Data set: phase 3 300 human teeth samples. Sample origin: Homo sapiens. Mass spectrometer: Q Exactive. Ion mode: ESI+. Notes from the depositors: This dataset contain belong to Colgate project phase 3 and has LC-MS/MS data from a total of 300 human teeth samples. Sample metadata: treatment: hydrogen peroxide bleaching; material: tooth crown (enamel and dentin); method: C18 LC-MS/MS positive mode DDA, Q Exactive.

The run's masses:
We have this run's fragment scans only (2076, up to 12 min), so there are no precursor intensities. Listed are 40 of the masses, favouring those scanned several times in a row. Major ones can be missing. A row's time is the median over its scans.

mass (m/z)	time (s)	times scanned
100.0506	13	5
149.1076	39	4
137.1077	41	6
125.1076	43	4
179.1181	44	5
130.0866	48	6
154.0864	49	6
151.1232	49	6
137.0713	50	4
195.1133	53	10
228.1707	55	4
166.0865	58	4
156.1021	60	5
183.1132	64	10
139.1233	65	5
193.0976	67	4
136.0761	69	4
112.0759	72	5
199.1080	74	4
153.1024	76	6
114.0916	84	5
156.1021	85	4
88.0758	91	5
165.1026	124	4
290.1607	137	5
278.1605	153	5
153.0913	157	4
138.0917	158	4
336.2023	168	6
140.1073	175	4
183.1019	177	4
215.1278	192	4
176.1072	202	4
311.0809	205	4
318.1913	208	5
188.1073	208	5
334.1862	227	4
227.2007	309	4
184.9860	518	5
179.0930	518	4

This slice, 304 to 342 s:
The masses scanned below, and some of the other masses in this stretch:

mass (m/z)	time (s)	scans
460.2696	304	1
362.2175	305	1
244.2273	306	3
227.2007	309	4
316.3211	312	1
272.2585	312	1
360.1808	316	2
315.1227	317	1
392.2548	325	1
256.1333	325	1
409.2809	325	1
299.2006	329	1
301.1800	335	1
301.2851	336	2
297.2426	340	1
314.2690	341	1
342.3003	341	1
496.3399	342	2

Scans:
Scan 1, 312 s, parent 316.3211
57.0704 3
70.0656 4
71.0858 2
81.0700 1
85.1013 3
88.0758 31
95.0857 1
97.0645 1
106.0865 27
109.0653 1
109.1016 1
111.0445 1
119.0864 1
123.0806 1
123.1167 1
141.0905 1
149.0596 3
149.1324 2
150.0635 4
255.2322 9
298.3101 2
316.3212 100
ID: Composition C19H42NO2+; not identified further.
Annotated peaks:
  m/z 57.0704 C4H9+
  m/z 71.0858 C5H11+
  m/z 85.1013 C6H13+
  m/z 95.0857 C7H11+
  m/z 149.1324 C11H17+
  m/z 298.3101 C19H40NO+ loss of H2O
  m/z 316.3212 precursor

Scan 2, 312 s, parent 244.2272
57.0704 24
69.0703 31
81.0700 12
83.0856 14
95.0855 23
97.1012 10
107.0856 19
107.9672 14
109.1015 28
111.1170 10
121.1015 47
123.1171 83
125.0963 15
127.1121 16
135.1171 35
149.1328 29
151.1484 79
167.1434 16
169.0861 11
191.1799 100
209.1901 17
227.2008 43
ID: Composition C14H30NO2+; not identified further.
Annotated peaks:
  m/z 57.0704 C4H9+
  m/z 69.0703 C5H9+
  m/z 81.0700 C6H9+
  m/z 83.0856 C6H11+
  m/z 95.0855 C7H11+
  m/z 97.1012 C7H13+
  m/z 107.0856 C8H11+
  m/z 109.1015 C8H13+
  m/z 111.1170 C8H15+
  m/z 121.1015 C9H13+
  m/z 123.1171 C9H15+
  m/z 125.0963 C8H13O+
  m/z 127.1121 C8H15O+
  m/z 149.1328 C11H17+
  m/z 151.1484 C11H19+
  m/z 167.1434 C11H19O+
  m/z 191.1799 C14H23+ loss of 2 H2O + NH3
  m/z 209.1901 C14H25O+ loss of H2O + NH3
  m/z 227.2008 C14H27O2+ loss of NH3

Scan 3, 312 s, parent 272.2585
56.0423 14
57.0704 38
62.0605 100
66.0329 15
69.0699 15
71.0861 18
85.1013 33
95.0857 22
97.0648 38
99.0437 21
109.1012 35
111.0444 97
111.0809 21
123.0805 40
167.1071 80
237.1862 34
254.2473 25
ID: [M+H]+ of NAE 14:0, C16H33NO2 (rule-based lipid annotation).
Annotated peaks:
  m/z 57.0704 C4H9+
  m/z 62.0605 C2H8NO+
  m/z 69.0699 C5H9+
  m/z 71.0861 C5H11+
  m/z 85.1013 C6H13+
  m/z 95.0857 C7H11+
  m/z 97.0648 C6H9O+
  m/z 99.0437 C5H7O2+
  m/z 109.1012 C8H13+
  m/z 111.0809 C7H11O+
  m/z 123.0805 C8H11O+

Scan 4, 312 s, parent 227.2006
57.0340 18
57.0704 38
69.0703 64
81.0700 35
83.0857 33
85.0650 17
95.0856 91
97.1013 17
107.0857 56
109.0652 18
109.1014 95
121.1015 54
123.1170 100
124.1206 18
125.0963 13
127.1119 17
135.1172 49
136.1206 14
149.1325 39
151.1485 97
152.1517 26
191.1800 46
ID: Composition C14H27O2+; not identified further.
Annotated peaks:
  m/z 57.0340 C3H5O+
  m/z 57.0704 C4H9+
  m/z 69.0703 C5H9+
  m/z 81.0700 C6H9+
  m/z 83.0857 C6H11+
  m/z 85.0650 C5H9O+
  m/z 95.0856 C7H11+
  m/z 97.1013 C7H13+
  m/z 107.0857 C8H11+
  m/z 109.0652 C7H9O+
  m/z 109.1014 C8H13+
  m/z 121.1015 C9H13+
  m/z 123.1170 C9H15+
  m/z 125.0963 C8H13O+
  m/z 127.1119 C8H15O+
  m/z 149.1325 C11H17+
  m/z 151.1485 C11H19+ loss of C3H8O2
  m/z 191.1800 C14H23+ loss of 2 H2O

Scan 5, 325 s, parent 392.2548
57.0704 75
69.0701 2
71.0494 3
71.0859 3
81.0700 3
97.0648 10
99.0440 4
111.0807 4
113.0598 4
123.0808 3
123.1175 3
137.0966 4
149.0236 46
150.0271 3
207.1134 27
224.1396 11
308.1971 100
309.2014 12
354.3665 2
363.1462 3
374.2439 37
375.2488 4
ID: Tentative composition C21H34N3O4+.
Annotated peaks:
  m/z 57.0704 C4H9+
  m/z 97.0648 C6H9O+
  m/z 99.0440 C5H7O2+
  m/z 113.0598 C6H9O2+
  m/z 149.0236 C8H5O3+
  m/z 207.1134 C11H15N2O2+
  m/z 224.1396 C11H18N3O2+
  m/z 308.1971 C16H26N3O3+ loss of C5H8O
  m/z 374.2439 C21H32N3O3+ loss of H2O

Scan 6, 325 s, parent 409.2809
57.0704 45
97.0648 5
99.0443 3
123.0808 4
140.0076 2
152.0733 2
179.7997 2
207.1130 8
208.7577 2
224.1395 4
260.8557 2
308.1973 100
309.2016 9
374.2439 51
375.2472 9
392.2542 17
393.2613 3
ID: Tentative composition C21H37N4O4+.
Annotated peaks:
  m/z 57.0704 C4H9+
  m/z 97.0648 C6H9O+
  m/z 207.1130 C11H15N2O2+
  m/z 224.1395 C11H18N3O2+
  m/z 308.1973 C16H26N3O3+
  m/z 374.2439 C21H32N3O3+ loss of H2O + NH3
  m/z 392.2542 C21H34N3O4+ loss of NH3

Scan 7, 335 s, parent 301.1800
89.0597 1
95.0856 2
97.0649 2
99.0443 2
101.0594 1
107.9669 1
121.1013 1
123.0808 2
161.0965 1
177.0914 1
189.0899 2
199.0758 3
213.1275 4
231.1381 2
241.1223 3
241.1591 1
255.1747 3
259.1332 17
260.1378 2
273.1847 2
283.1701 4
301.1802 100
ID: Composition C19H25O3+; not identified further. Class: Prenol lipids.
Annotated peaks:
  m/z 95.0856 C7H11+
  m/z 97.0649 C6H9O+
  m/z 99.0443 C5H7O2+
  m/z 101.0594 C5H9O2+
  m/z 121.1013 C9H13+
  m/z 123.0808 C8H11O+
  m/z 161.0965 C11H13O+
  m/z 177.0914 C11H13O2+
  m/z 199.0758 C13H11O2+
  m/z 213.1275 C15H17O+ loss of C4H8O2
  m/z 231.1381 C15H19O2+ loss of C4H6O
  m/z 241.1223 C16H17O2+ loss of C3H8O
  m/z 241.1591 C17H21O+ loss of C2H4O2
  m/z 255.1747 C18H23O+ loss of CH2O2
  m/z 259.1332 C16H19O3+ loss of C3H6
  m/z 273.1847 C18H25O2+ loss of CO
  m/z 283.1701 C19H23O2+ loss of H2O
  m/z 301.1802 precursor

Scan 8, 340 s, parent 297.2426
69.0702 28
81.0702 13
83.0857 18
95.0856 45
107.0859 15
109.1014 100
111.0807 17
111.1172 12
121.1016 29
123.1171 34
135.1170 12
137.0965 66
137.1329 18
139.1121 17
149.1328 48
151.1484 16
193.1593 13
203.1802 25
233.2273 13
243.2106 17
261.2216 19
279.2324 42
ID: Composition C18H33O3+; not identified further.
Annotated peaks:
  m/z 69.0702 C5H9+
  m/z 81.0702 C6H9+
  m/z 83.0857 C6H11+
  m/z 95.0856 C7H11+
  m/z 107.0859 C8H11+
  m/z 109.1014 C8H13+
  m/z 111.0807 C7H11O+
  m/z 111.1172 C8H15+
  m/z 121.1016 C9H13+
  m/z 123.1171 C9H15+
  m/z 135.1170 C10H15+
  m/z 137.0965 C9H13O+
  m/z 137.1329 C10H17+
  m/z 139.1121 C9H15O+
  m/z 149.1328 C11H17+
  m/z 151.1484 C11H19+
  m/z 193.1593 C13H21O+
  m/z 203.1802 C15H23+
  m/z 233.2273 C17H29+ loss of CH2O2 + H2O
  m/z 243.2106 C18H27+ loss of 3 H2O
  m/z 261.2216 C18H29O+ loss of 2 H2O
  m/z 279.2324 C18H31O2+ loss of H2O

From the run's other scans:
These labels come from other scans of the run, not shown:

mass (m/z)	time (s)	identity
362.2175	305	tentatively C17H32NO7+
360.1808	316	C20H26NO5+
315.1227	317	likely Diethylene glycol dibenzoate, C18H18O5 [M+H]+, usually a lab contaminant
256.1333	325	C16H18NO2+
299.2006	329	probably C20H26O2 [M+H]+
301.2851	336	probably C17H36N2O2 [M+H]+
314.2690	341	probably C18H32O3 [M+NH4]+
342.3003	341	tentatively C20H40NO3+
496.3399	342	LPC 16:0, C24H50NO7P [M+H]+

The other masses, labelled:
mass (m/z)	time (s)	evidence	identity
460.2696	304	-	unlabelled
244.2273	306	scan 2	C14H30NO2+
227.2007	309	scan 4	C14H27O2+
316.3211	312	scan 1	C19H42NO2+
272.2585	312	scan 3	NAE 14:0, C16H33NO2 [M+H]+
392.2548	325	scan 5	tentatively C21H34N3O4+
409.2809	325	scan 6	tentatively C21H37N4O4+
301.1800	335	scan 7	C19H25O3+
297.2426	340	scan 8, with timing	probably [M+H]+ of the molecule that gives 314.2690 (C18H32O3)

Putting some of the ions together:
- At 341 s, 2 masses probably come from one molecule, C18H32O3: 314.2690 [M+NH4]+ and 297.2426 [M+H]+.